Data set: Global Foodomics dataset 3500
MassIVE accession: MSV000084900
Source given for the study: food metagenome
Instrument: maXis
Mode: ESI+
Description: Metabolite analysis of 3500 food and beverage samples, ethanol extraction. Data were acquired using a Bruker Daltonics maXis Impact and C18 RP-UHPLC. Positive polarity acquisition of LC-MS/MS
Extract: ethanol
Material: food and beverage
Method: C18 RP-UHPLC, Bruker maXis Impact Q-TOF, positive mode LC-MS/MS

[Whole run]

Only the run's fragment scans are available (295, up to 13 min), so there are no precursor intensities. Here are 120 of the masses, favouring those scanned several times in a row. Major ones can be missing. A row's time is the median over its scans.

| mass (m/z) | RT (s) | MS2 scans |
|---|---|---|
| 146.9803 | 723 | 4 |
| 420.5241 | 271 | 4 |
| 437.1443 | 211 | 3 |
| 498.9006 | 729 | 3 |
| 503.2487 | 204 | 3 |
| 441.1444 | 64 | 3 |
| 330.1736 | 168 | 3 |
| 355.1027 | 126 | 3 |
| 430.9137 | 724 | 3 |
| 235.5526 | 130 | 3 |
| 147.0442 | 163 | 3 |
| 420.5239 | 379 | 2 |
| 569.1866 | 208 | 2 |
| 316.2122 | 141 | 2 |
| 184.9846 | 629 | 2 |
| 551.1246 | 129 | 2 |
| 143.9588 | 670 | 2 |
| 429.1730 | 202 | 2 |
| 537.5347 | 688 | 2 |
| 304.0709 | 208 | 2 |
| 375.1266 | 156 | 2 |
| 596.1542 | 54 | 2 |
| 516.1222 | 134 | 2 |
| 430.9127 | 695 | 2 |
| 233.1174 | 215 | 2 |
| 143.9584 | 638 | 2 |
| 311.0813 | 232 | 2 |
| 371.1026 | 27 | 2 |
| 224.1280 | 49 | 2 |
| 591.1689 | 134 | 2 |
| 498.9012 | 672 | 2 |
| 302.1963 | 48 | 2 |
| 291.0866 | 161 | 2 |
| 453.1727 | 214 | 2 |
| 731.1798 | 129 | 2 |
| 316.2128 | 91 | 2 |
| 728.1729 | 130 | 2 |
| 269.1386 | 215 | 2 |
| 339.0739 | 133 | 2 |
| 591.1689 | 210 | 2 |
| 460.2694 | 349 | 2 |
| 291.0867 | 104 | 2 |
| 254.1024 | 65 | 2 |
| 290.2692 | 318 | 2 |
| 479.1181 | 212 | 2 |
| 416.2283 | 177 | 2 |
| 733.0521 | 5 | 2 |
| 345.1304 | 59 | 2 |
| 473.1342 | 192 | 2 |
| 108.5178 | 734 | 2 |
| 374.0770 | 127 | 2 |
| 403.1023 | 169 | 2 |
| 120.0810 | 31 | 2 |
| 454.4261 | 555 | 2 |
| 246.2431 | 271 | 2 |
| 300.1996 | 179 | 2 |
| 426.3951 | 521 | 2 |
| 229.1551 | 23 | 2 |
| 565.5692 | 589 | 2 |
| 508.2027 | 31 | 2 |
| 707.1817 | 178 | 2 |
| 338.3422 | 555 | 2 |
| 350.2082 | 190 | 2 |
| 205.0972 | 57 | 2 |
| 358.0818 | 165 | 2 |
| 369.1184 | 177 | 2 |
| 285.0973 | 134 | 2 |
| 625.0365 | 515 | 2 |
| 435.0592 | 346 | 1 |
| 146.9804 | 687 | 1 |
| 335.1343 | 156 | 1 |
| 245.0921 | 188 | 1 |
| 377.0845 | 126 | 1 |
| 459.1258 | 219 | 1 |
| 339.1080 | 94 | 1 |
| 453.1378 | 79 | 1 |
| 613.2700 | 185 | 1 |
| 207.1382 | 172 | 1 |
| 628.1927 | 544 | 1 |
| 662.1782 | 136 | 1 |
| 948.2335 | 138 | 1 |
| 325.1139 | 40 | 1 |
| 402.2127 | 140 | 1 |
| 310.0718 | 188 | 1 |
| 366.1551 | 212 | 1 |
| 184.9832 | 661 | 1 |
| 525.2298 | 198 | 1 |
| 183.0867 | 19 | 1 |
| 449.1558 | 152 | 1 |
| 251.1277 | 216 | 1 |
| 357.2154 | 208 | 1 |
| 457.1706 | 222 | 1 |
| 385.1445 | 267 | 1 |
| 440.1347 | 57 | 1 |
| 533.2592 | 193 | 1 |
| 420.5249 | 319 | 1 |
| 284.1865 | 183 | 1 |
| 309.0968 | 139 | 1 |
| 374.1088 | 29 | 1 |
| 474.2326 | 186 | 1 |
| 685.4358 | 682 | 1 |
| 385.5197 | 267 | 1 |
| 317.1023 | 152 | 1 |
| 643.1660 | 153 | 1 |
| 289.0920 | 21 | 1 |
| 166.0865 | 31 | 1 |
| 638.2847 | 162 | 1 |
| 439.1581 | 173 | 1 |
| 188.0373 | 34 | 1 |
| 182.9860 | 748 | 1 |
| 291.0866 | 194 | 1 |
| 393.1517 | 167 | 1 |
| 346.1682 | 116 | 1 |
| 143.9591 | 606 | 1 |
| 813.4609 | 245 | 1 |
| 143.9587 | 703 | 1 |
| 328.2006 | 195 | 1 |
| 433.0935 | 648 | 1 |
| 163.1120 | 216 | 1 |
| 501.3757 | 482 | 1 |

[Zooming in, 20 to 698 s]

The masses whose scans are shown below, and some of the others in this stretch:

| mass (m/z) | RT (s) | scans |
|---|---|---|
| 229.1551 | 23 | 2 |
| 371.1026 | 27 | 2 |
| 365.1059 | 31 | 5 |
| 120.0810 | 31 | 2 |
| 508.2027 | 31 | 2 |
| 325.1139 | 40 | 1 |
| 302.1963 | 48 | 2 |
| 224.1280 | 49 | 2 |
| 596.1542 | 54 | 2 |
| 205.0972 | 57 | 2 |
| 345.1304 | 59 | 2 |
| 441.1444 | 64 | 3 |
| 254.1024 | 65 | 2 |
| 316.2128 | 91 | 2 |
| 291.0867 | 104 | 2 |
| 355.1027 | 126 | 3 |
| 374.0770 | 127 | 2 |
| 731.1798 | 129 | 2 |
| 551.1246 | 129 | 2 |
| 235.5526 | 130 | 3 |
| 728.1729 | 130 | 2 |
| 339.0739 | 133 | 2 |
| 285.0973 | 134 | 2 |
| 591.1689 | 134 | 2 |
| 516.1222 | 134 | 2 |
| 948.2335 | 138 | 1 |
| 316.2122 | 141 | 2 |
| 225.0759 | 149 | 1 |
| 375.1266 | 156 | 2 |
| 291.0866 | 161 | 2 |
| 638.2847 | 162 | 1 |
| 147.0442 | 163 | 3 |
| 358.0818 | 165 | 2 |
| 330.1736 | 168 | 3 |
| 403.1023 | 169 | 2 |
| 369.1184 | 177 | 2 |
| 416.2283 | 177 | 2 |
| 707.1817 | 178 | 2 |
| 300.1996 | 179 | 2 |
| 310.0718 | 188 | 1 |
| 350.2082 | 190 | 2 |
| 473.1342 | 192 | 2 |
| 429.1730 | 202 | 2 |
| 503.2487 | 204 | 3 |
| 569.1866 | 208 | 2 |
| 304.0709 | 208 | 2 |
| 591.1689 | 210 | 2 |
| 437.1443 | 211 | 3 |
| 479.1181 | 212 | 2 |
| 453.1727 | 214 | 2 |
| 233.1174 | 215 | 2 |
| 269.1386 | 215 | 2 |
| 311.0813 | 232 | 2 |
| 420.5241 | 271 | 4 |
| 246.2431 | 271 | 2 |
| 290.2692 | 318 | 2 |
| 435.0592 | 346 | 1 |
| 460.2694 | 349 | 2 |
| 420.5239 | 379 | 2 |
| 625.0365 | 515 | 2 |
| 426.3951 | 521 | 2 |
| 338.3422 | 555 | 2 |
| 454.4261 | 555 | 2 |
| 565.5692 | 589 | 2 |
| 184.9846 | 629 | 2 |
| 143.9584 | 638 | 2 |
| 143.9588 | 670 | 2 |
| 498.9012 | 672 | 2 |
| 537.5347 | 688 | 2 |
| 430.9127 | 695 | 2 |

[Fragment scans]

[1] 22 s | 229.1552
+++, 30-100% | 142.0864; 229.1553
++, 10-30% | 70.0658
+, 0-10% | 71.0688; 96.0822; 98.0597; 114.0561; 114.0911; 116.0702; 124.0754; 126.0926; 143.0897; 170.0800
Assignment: Tentatively Tmap, CC(C(=O)N1CCCC1C(=O)[O-])[N+](C)(C)C (C11H21N2O3, [M]+). (p = 0.69).
Possible structures (probability):
- 0.69 Tmap, CC(C(=O)N1CCCC1C(=O)[O-])[N+](C)(C)C as [M]+
- 0.03 C[N+](C)(C)CCC(=O)N1CCCC1C(=O)O as [M]+ (in silico)
- 0.28 not listed
Peak assignments:
- 229.1553 precursor
- 142.0864 C7H12NO2+ (C4H9NO lost)
- 124.0754 C7H10NO+ (C4H11NO2 lost)
- 114.0561 C5H8NO2+ (C6H13NO lost)
- 70.0658 C4H8N+ (C7H13NO3 lost)

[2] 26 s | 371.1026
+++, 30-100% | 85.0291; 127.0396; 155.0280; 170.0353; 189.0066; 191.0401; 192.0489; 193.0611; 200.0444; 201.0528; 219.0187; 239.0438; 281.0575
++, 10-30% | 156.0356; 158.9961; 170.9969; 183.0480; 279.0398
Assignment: Precursor loses C6H12O6 to 191.0401. By mass alone: 127.0396 C6H7O3+. No confident formula. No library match.

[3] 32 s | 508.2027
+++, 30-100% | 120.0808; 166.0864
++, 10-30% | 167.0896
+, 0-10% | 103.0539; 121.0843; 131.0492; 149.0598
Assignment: By mass alone: 166.0864 C9H12NO2+, 120.0808 C8H10N+. Ranked ion formulas (unconfirmed): C34H26N3O2+, score 0.12. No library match.

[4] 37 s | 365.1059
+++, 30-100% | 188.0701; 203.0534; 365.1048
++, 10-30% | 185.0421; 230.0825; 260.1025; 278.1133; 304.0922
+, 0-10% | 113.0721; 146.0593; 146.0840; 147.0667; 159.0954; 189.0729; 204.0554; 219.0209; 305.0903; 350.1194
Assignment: C12H22NaO11+; most likely C12H22O11 as [M+Na]+. No structure assigned. (p = 0.81). Class: Organooxygen compounds.
Peak assignments:
- 365.1048 precursor
- 203.0534 C6H12NaO6+ (C6H10O5 lost)
- 185.0421 C6H10NaO5+ (C6H12O6 lost)

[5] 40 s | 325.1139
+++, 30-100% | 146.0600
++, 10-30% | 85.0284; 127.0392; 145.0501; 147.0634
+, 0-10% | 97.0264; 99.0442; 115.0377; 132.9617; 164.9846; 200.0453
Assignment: Ion formula probably C12H21O10+. Some main peaks are unassigned, so the spectrum may be mixed.

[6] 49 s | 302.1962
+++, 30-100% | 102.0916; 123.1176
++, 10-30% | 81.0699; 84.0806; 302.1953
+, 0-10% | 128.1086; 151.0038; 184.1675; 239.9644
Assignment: Tentatively CC1(C)CC(OC(=O)CCC(=O)O)CC(C)(C)N1CCO (C15H27NO5, [M+H]+). (p = 0.65).
Possible structures for C15H27NO5 [M+H]+ (probability):
- 0.65 CC1(C)CC(OC(=O)CCC(=O)O)CC(C)(C)N1CCO
- 0.05 CC1(C)CC(O)CC(C)(C)N1CCOC(=O)CCC(=O)O
- 0.04 CCON1C(C)(C)CC(OC(=O)CCC(=O)O)CC1(C)C
- 0.03 CC(O)N1C(C)(C)CC(OC(=O)CCC(=O)O)CC1(C)C
- 0.23 not listed
Peak assignments:
- 302.1953 precursor
- 123.1176 C9H15+ (C6H13NO5 lost)
- 102.0916 C5H12NO+
- 84.0806 C5H10N+
- 81.0699 C6H9+

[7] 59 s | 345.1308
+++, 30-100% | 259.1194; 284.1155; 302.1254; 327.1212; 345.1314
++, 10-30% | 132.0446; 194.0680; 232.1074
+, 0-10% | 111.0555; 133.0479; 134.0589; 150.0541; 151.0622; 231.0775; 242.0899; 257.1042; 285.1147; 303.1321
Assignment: Precursor loses H2O to 327.1212, HNCO to 302.1254. By mass alone: 111.0555 C5H7N2O+. No confident formula. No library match.

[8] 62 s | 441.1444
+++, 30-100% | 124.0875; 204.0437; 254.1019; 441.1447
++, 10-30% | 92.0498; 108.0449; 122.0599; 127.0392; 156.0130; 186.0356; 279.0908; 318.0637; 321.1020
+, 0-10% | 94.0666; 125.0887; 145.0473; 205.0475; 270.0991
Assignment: [M+H]+ of C18H24N4O7S, probably Cc1cc(C)nc(NS(=O)(=O)c2ccc(NC3OC(CO)C(O)C(O)C3O)cc2)n1. (p = 0.75). Class: Benzene and substituted derivatives.
Possible structures for C18H24N4O7S [M+H]+ (probability):
- 0.75 Cc1cc(C)nc(NS(=O)(=O)c2ccc(NC3OC(CO)C(O)C(O)C3O)cc2)n1
- 0.25 not listed
Peak assignments:
- 441.1447 precursor
- 321.1020 C14H17N4O3S+ (C4H8O4 lost)
- 318.0637 C12H16NO7S+ (*S(=O)(=O)c1ccc(NC2OC(CO)C(O)C(O)C2O)cc1)
- 279.0908 C12H15N4O2S+ (*Nc1ccc(S(=O)(=O)Nc2nc(C)cc(C)n2)cc1)
- 254.1019 C12H16NO5+ (*c1ccc(NC2OC(CO)C(O)C(O)C2O)cc1)
- 127.0392 C6H7O3+
- 124.0875 C6H10N3+ (*Nc1nc(C)cc(C)n1)
- 122.0599 C7H8NO+
- 108.0449 C6H6NO+
- 92.0498 C6H6N+

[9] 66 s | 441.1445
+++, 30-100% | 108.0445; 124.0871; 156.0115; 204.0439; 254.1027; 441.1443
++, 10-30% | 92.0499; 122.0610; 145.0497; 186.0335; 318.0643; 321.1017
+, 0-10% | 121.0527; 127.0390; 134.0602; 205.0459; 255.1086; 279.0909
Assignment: [M+H]+ of C18H24N4O7S, probably Cc1cc(C)nc(NS(=O)(=O)c2ccc(NC3OC(CO)C(O)C(O)C3O)cc2)n1. (p = 0.77). Class: Benzene and substituted derivatives.
Possible structures for C18H24N4O7S [M+H]+ (probability):
- 0.77 Cc1cc(C)nc(NS(=O)(=O)c2ccc(NC3OC(CO)C(O)C(O)C3O)cc2)n1
- 0.23 not listed
Peak assignments:
- 441.1443 precursor
- 321.1017 C14H17N4O3S+ (C4H8O4 lost)
- 318.0643 C12H16NO7S+ (*S(=O)(=O)c1ccc(NC2OC(CO)C(O)C(O)C2O)cc1)
- 279.0909 C12H15N4O2S+ (*Nc1ccc(S(=O)(=O)Nc2nc(C)cc(C)n2)cc1)
- 254.1027 C12H16NO5+ (*c1ccc(NC2OC(CO)C(O)C(O)C2O)cc1)
- 156.0115 C6H6NO2S+
- 145.0497 C6H9O4+
- 134.0602 C8H8NO+
- 127.0390 C6H7O3+
- 124.0871 C6H10N3+ (*Nc1nc(C)cc(C)n1)
- 122.0610 C7H8NO+
- 108.0445 C6H6NO+
- 92.0499 C6H6N+

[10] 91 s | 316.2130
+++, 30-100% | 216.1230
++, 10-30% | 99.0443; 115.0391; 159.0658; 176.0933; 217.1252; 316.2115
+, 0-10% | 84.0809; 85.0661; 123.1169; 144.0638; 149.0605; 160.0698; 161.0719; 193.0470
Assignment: Tentatively COC(=O)CCC(=O)OCCN1C(C)(C)CC(O)CC1(C)C (C16H29NO5, [M+H]+). (p = 0.64).
Possible structures for C16H29NO5 [M+H]+ (probability):
- 0.64 COC(=O)CCC(=O)OCCN1C(C)(C)CC(O)CC1(C)C
- 0.06 C=C(CC(=O)OC)OOCCN1C(C)(C)CC(O)CC1(C)C
- 0.03 COC(=O)CCC(=O)OCCN1C(C)(C)CCC(O)C1(C)C
- 0.27 not listed
Peak assignments:
- 316.2115 precursor
- 216.1230 C10H18NO4+ (C6H12O lost)
- 159.0658 C7H11O4+ (C9H19NO lost)
- 123.1169 C9H15+ (C7H15NO5 lost)
- 115.0391 C5H7O3+
- 99.0443 C5H7O2+

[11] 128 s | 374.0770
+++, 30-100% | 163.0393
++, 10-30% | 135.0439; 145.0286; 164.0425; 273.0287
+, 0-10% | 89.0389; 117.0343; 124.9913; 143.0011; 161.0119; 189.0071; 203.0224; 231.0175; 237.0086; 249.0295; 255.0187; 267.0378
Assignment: No confident formula. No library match.

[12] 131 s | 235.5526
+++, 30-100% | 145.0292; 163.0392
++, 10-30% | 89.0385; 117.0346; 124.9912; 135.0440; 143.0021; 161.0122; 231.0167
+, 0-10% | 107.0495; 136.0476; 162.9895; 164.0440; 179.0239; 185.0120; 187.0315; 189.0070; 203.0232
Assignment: No confident formula. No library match.

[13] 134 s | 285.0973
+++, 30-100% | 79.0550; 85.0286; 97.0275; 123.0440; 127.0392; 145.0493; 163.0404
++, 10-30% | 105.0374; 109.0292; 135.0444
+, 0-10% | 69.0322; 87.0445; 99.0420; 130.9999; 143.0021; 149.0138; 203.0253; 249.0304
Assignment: [M+H]+ of C13H16O7; probably Benzoyl-beta-D-glucoside, O=C(OC1OC(CO)C(O)C(O)C1O)c1ccccc1 or a near isomer. (p = 0.74).
Peak assignments:
- 145.0493 C6H9O4+ (C7H8O3 lost)
- 135.0444 C8H7O2+ (C5H10O5 lost)
- 127.0392 C6H7O3+ (C7H10O4 lost)
- 123.0440 C7H7O2+ (C6H10O5 lost)
- 109.0292 C6H5O2+ (C7H12O5 lost)
- 87.0445 C4H7O2+ (C9H10O5 lost)
- 85.0286 C4H5O2+
- 79.0550 C6H7+

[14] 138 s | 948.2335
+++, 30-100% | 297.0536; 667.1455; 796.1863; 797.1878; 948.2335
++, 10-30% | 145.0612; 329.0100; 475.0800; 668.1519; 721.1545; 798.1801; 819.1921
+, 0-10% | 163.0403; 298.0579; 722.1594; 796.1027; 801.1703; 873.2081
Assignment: Precursor loses C5H7NO3 to 819.1921. By mass alone: 145.0612 C5H9N2O3+. No confident formula. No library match.

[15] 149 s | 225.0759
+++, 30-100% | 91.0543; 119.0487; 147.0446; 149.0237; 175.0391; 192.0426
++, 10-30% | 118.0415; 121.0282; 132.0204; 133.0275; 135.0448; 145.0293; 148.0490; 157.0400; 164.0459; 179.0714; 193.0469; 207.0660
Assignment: Tentatively Sinapic acid, COc1cc(C=CC(=O)O)cc(OC)c1O (C11H12O5, [M+H]+). (p = 0.56). Class: Cinnamic acids and derivatives.
Possible structures for C11H12O5 [M+H]+ (probability):
- 0.56 Sinapic acid, COc1cc(C=CC(=O)O)cc(OC)c1O
- 0.08 3-(3-hydroxy-4,5-dimethoxyphenyl)prop-2-enoic acid, COc1cc(C=CC(=O)O)cc(O)c1OC
- 0.36 not listed
Peak assignments:
- 207.0660 C11H11O4+ (H2O lost)
- 192.0426 C10H8O4+•
- 179.0714 C10H11O3+ (CH2O2 lost)
- 175.0391 C10H7O3+
- 149.0237 C8H5O3+ (C3H8O2 lost)
- 147.0446 C9H7O2+ (C2H6O3 lost)
- 145.0293 C9H5O2+
- 135.0448 C8H7O2+ (C3H6O3 lost)
- 121.0282 C7H5O2+ (C4H8O3 lost)
- 119.0487 C8H7O+ (C3H6O4 lost)
- 118.0415 C8H6O+•
- 91.0543 C7H7+ (C4H6O5 lost)

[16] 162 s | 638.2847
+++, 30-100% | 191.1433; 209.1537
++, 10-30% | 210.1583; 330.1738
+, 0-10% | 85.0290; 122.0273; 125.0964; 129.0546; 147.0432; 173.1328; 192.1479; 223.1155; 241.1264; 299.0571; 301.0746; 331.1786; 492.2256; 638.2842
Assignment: By mass alone: 173.1328 C13H17+, 129.0546 C6H9O3+. No confident formula. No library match.

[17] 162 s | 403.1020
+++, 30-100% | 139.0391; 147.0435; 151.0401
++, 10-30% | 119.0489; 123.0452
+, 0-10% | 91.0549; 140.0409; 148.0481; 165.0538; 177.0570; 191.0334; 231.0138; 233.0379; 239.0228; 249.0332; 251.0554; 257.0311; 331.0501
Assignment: C20H19O9+; most likely C20H18O9 as [M+H]+. No structure assigned. (p = 0.77).
Possible structures for C20H18O9 [M+H]+ (probability):
- 0.20 Cimicifugic acid K, O=C(C=Cc1ccc(O)cc1)OC(C(=O)O)C(O)(Cc1ccc(O)cc1)C(=O)O
- 0.80 not listed
Peak assignments:
- 251.0554 C12H11O6+ (C8H8O3 lost)
- 231.0138 C8H7O8+ (C12H12O lost)
- 191.0334 C10H7O4+
- 151.0401 C8H7O3+
- 147.0435 C9H7O2+
- 139.0391 C7H7O3+
- 119.0489 C8H7O+
- 91.0549 C7H7+

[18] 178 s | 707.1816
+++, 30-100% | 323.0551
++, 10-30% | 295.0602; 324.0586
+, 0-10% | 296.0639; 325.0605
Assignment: Ion formula probably C32H35O18+. (p = 0.80).
Peak assignments:
- 323.0551 C18H11O6+
- 295.0602 C17H11O5+

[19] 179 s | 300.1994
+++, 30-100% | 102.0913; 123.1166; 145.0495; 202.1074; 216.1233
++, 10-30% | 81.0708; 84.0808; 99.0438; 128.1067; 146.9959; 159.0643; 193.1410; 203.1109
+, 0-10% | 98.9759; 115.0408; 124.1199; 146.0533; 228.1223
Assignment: Reads as magnesium adduct ion (MgC12H31NO4Na+). (p = 0.56)

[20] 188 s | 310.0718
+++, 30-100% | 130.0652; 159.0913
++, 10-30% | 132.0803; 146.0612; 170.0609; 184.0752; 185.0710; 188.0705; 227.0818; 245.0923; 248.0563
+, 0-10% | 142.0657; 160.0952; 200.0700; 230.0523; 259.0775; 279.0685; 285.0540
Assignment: Reads as calcium adduct ion (CaC11H16N3O5+). (p = 0.52)

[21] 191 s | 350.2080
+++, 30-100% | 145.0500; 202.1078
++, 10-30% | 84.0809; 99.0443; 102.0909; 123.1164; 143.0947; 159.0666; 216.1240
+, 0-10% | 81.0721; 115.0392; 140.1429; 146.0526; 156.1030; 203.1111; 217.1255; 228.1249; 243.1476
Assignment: Ion formula probably C18H28N3O4+. This ion alone may not settle the call. (p = 0.56).
Peak assignments:
- 216.1240 C10H18NO4+ (C8H10N2 lost)
- 202.1078 C9H16NO4+ (C9H12N2 lost)
- 156.1030 C8H14NO2+ (C10H14N2O2 lost)
- 145.0500 C6H9O4+
- 123.1164 C9H15+
- 115.0392 C5H7O3+
- 102.0909 C5H12NO+
- 99.0443 C5H7O2+
- 84.0809 C5H10N+

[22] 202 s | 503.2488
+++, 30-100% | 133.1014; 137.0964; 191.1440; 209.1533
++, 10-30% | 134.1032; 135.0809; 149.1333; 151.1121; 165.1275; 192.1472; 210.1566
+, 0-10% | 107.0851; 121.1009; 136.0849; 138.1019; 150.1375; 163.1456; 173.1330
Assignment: [M+H]+ of C24H38O11; a weak lead is CC1=C(C=CC(C)OC2OC(COC3OCC(O)C(O)C3O)C(O)C(O)C2O)C(C)(C)CC(=O)C1 or something close to it. (p = 0.50). Class: Fatty Acyls.
Possible structures for C24H38O11 [M+H]+ (probability):
- 0.25 CC1=C(C=CC(C)OC2OC(COC3OCC(O)C(O)C3O)C(O)C(O)C2O)C(C)(C)CC(=O)C1
- 0.07 CC1=CC(=O)CC(C)(C)C1C=CC(C)OC1OC(COC2OC(CO)C(O)C2O)C(O)C(O)C1O
- 0.05 CC1=C(C=CC(C)OC2OC(CO)C(O)C(O)C2OC2OCC(O)(CO)C2O)C(C)(C)CC(=O)C1
- 0.03 3-Oxo-alpha-ionol 9-[apiosyl-(1->6)-glucoside], CC1=CC(=O)CC(C)(C)C1C=CC(C)OC1OC(COC2OCC(O)(CO)C2O)C(O)C(O)C1O
- 0.60 not listed
Peak assignments:
- 209.1533 C13H21O2+
- 191.1440 C13H19O+
- 173.1330 C13H17+
- 165.1275 C11H17O+
- 151.1121 C10H15O+
- 149.1333 C11H17+
- 137.0964 C9H13O+
- 135.0809 C9H11O+
- 133.1014 C10H13+
- 121.1009 C9H13+
- 107.0851 C8H11+

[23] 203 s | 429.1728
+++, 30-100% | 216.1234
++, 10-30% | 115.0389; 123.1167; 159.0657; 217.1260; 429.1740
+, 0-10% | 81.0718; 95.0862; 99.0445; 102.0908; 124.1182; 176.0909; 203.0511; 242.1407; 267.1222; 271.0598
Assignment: The ion is C18H30NaO10+. A better scan would help confirm this. Some main peaks are unassigned, so the spectrum may be mixed.

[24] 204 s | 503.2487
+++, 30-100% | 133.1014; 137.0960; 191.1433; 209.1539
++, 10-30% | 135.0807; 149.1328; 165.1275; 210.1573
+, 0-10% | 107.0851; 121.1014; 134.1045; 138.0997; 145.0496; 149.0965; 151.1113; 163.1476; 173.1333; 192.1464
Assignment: [M+H]+ of C24H38O11; a weak lead is CC1=C(C=CC(C)OC2OC(COC3OCC(O)C(O)C3O)C(O)C(O)C2O)C(C)(C)CC(=O)C1 or something close to it. (p = 0.51).
Possible structures for C24H38O11 [M+H]+ (probability):
- 0.25 CC1=C(C=CC(C)OC2OC(COC3OCC(O)C(O)C3O)C(O)C(O)C2O)C(C)(C)CC(=O)C1
- 0.07 CC1=CC(=O)CC(C)(C)C1C=CC(C)OC1OC(COC2OC(CO)C(O)C2O)C(O)C(O)C1O
- 0.05 CC1=C(C=CC(C)OC2OC(CO)C(O)C(O)C2OC2OCC(O)(CO)C2O)C(C)(C)CC(=O)C1
- 0.03 3-Oxo-alpha-ionol 9-[apiosyl-(1->6)-glucoside], CC1=CC(=O)CC(C)(C)C1C=CC(C)OC1OC(COC2OCC(O)(CO)C2O)C(O)C(O)C1O
- 0.60 not listed
Peak assignments:
- 209.1539 C13H21O2+
- 191.1433 C13H19O+
- 173.1333 C13H17+
- 165.1275 C11H17O+
- 151.1113 C10H15O+
- 149.1328 C11H17+
- 137.0960 C9H13O+
- 135.0807 C9H11O+
- 133.1014 C10H13+
- 121.1014 C9H13+
- 107.0851 C8H11+

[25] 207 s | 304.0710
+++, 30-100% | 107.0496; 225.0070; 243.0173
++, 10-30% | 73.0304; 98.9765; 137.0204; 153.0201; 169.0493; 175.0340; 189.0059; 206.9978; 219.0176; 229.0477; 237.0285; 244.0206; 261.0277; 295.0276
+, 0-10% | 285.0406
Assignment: Reads as calcium adduct ion (CaC10H18NO7+). (p = 0.62)

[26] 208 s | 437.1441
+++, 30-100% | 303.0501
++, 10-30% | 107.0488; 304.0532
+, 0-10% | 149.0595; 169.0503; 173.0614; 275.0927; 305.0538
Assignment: [M+H]+ of C21H24O10; probably Phloridzin, O=C(CCc1ccc(O)cc1)c1c(O)cc(O)cc1OC1OC(CO)C(O)C(O)C1O or a near isomer. (p = 0.73).
Possible structures for C21H24O10 [M+H]+ (probability):
- 0.39 Phloridzin, O=C(CCc1ccc(O)cc1)c1c(O)cc(O)cc1OC1OC(CO)C(O)C(O)C1O
- 0.10 Trilobatin, O=C(CCc1ccc(O)cc1)c1c(O)cc(OC2OC(CO)C(O)C(O)C2O)cc1O
- 0.51 not listed
Peak assignments:
- 303.0501 C15H11O7+ (C6H14O3 lost)
- 169.0503 C8H9O4+
- 107.0488 C7H7O+

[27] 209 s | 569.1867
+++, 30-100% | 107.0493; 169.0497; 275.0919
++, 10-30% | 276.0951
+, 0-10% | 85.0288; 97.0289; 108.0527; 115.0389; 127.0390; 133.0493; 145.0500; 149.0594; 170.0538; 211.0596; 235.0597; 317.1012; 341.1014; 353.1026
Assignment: C26H33O14+; most likely C26H32O14 as [M+H]+. No structure assigned. (p = 1.00). Class: Flavonoids.
Peak assignments:
- 275.0919 C15H15O5+
- 169.0497 C8H9O4+
- 149.0594 C9H9O2+
- 145.0500 C6H9O4+
- 133.0493 C5H9O4+
- 127.0390 C6H7O3+
- 115.0389 C5H7O3+
- 107.0493 C7H7O+
- 97.0289 C5H5O2+
- 85.0288 C4H5O2+

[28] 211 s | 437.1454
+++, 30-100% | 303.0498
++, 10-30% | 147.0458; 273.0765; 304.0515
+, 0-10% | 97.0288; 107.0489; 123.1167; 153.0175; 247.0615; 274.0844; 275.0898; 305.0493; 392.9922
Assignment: [M+H]+ of C21H24O10; a weak lead is Phloridzin, O=C(CCc1ccc(O)cc1)c1c(O)cc(O)cc1OC1OC(CO)C(O)C(O)C1O or something close to it. (p = 0.68). Class: Flavonoids. A better scan would help confirm this.
Possible structures for C21H24O10 [M+H]+ (probability):
- 0.35 Phloridzin, O=C(CCc1ccc(O)cc1)c1c(O)cc(O)cc1OC1OC(CO)C(O)C(O)C1O
- 0.09 Trilobatin, O=C(CCc1ccc(O)cc1)c1c(O)cc(OC2OC(CO)C(O)C(O)C2O)cc1O
- 0.56 not listed
Peak assignments:
- 303.0498 C15H11O7+ (C6H14O3 lost)
- 273.0765 C15H13O5+ (C6H12O5 lost)
- 153.0175 C7H5O4+

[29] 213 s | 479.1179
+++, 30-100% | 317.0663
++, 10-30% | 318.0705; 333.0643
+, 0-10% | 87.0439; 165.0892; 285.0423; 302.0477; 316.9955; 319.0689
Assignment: Ion formula probably C22H23O12+. A better scan would help confirm this. (p = 0.74).
Peak assignments:
- 317.0663 C16H13O7+ (C6H10O5 lost)
- 87.0439 C4H7O2+

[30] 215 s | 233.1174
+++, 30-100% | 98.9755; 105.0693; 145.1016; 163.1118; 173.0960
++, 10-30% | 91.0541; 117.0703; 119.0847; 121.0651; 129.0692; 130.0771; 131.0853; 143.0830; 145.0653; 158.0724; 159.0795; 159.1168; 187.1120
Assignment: C14H17O3+; most likely C14H16O3 as [M+H]+. No structure assigned. (p = 0.78).
Peak assignments:
- 187.1120 C13H15O+ (CH2O2 lost)
- 173.0960 C12H13O+ (C2H4O2 lost)
- 163.1118 C11H15O+ (C3H2O2 lost)
- 159.1168 C12H15+ (C2H2O3 lost)
- 158.0724 C11H10O+•
- 145.1016 C11H13+ (C3H4O3 lost)
- 145.0653 C10H9O+ (C4H8O2 lost)
- 131.0853 C10H11+ (C4H6O3 lost)
- 130.0771 C10H10+•
- 129.0692 C10H9+ (C4H8O3 lost)
- 121.0651 C8H9O+ (C6H8O2 lost)
- 117.0703 C9H9+ (C5H8O3 lost)
- 105.0693 C8H9+ (C6H8O3 lost)
- 91.0541 C7H7+ (C7H10O3 lost)

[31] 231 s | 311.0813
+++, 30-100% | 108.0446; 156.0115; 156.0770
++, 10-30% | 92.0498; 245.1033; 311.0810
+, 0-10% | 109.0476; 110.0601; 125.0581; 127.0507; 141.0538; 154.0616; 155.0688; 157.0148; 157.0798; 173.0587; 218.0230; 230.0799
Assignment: [M+H]+ of C12H14N4O4S, probably Sulfadimethoxine, COc1cc(NS(=O)(=O)c2ccc(N)cc2)nc(OC)n1. (p = 0.79). Class: Benzene and substituted derivatives.
Possible structures for C12H14N4O4S [M+H]+ (probability):
- 0.79 Sulfadimethoxine, COc1cc(NS(=O)(=O)c2ccc(N)cc2)nc(OC)n1
- 0.09 sulphamoprine, COc1cc(OC)nc(NS(=O)(=O)c2ccc(N)cc2)n1
- 0.05 Sulfadoxine, COc1ncnc(NS(=O)(=O)c2ccc(N)cc2)c1OC
- 0.07 not listed
Peak assignments:
- 311.0810 precursor
- 245.1033 C12H13N4O2+ (H2O2S lost)
- 218.0230 C6H8N3O4S+ (*S(=O)(=O)Nc1cc(OC)nc(OC)n1)
- 156.0770 C6H10N3O2+ (*Nc1cc(OC)nc(OC)n1)
- 156.0115 C6H6NO2S+ (*S(=O)(=O)c1ccc(N)cc1)
- 154.0616 C6H8N3O2+ (*Nc1cc(OC)nc(OC)n1)
- 108.0446 C6H6NO+
- 92.0498 C6H6N+ (*c1ccc(N)cc1)

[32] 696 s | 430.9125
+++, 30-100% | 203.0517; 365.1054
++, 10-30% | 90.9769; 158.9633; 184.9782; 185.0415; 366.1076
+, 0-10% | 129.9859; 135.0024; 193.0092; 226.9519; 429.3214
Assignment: Reads as salt cluster ion. (p = 0.81)

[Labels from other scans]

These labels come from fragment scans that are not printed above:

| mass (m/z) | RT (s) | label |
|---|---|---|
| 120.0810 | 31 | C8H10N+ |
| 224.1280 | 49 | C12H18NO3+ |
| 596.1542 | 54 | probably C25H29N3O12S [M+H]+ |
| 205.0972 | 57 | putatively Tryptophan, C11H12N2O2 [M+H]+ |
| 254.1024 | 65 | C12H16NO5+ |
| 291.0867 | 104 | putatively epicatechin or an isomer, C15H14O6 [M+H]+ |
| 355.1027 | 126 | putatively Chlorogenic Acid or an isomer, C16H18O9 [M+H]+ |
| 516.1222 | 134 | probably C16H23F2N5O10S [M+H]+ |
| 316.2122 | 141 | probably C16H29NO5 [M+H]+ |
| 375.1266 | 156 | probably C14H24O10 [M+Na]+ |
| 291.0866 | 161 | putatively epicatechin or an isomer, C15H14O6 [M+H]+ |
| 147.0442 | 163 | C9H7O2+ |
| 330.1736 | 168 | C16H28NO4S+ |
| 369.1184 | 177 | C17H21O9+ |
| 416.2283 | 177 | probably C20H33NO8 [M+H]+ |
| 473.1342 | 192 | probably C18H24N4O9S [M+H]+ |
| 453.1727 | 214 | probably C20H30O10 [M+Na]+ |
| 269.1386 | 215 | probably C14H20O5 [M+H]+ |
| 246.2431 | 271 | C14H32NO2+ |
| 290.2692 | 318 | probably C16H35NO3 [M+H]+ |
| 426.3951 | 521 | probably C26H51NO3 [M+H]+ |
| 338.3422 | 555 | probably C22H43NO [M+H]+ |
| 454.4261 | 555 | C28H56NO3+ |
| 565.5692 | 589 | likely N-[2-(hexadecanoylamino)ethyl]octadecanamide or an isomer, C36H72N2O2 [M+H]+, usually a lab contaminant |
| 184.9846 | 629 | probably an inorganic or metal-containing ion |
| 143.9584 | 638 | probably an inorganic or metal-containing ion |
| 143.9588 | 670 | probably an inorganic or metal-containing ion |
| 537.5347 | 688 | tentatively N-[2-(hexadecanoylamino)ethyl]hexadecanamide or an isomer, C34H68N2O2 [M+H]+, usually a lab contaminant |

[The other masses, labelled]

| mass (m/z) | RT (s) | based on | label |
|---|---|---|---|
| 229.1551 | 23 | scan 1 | tentatively Tmap, C11H21N2O3 [M]+ |
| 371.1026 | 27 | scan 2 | unknown |
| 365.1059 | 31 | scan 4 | probably C12H22O11 [M+Na]+ |
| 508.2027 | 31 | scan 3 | unknown |
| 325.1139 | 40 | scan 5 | tentatively C12H21O10+ (the spectrum may be mixed) |
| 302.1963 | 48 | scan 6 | tentatively CC1(C)CC(OC(=O)CCC(=O)O)CC(C)(C)N1CCO, C15H27NO5 [M+H]+, usually a lab contaminant |
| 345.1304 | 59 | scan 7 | unknown |
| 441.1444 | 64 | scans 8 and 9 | likely Cc1cc(C)nc(NS(=O)(=O)c2ccc(NC3OC(CO)C(O)C(O)C3O)cc2)n1, C18H24N4O7S [M+H]+ |
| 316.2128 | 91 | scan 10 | tentatively COC(=O)CCC(=O)OCCN1C(C)(C)CC(O)CC1(C)C, C16H29NO5 [M+H]+, usually a lab contaminant |
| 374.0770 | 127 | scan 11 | unknown |
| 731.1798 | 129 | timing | probably [2M+Na]+ of the molecule that gives 355.1027 (putatively Chlorogenic Acid or an isomer) |
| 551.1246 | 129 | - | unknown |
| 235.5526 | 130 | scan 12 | unknown |
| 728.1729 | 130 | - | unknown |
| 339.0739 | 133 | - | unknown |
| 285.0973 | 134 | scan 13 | likely Benzoyl-beta-D-glucoside or an isomer, C13H16O7 [M+H]+ |
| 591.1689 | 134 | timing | probably [2M+Na]+ of the molecule that gives 285.0973 (likely Benzoyl-beta-D-glucoside or an isomer) |
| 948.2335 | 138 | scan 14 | unknown |
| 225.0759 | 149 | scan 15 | tentatively Sinapic acid, C11H12O5 [M+H]+ |
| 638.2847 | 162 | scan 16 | unknown |
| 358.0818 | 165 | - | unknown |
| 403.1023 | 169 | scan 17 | probably C20H18O9 [M+H]+ |
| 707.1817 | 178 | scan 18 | tentatively C32H35O18+ |
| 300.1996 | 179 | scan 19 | probably a magnesium adduct ion |
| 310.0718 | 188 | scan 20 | probably a calcium adduct ion |
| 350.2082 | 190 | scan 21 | tentatively C18H28N3O4+ |
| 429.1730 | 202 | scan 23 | probably C18H30NaO10+ (the spectrum may be mixed) |
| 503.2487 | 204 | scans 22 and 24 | tentatively CC1=C(C=CC(C)OC2OC(COC3OCC(O)C(O)C3O)C(O)C(O)C2O)C(C)(C)CC(=O)C1 or an isomer, C24H38O11 [M+H]+ |
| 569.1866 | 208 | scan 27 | probably C26H32O14 [M+H]+ |
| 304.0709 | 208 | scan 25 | probably a calcium adduct ion |
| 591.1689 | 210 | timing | probably [M+Na]+ of the molecule that gives 569.1866 (C26H32O14) |
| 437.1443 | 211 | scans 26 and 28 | likely Phloridzin or an isomer, C21H24O10 [M+H]+ |
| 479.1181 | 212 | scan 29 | tentatively C22H23O12+ |
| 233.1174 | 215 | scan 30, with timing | probably [M+H-2H2O]+ of the molecule that gives 269.1386 (C14H20O5) |
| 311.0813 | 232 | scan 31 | likely Sulfadimethoxine, C12H14N4O4S [M+H]+, often an added standard |
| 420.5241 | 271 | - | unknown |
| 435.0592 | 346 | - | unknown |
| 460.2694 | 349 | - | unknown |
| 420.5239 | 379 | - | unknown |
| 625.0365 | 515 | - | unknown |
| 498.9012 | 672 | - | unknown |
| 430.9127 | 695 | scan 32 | probably a salt cluster ion |

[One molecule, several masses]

- At 126 s, 2 masses probably come from one molecule, putatively Chlorogenic Acid or an isomer (C16H18O9): 355.1027 [M+H]+ and 731.1798 [2M+Na]+.
- At 134 s, 2 masses probably come from one molecule, likely Benzoyl-beta-D-glucoside or an isomer (C13H16O7): 285.0973 [M+H]+ and 591.1689 [2M+Na]+.
- At 208 s, 2 masses probably come from one molecule, C26H32O14: 569.1866 [M+H]+ and 591.1689 [M+Na]+.
- At 215 s, 2 masses probably come from one molecule, C14H20O5: 269.1386 [M+H]+ and 233.1174 [M+H-2H2O]+.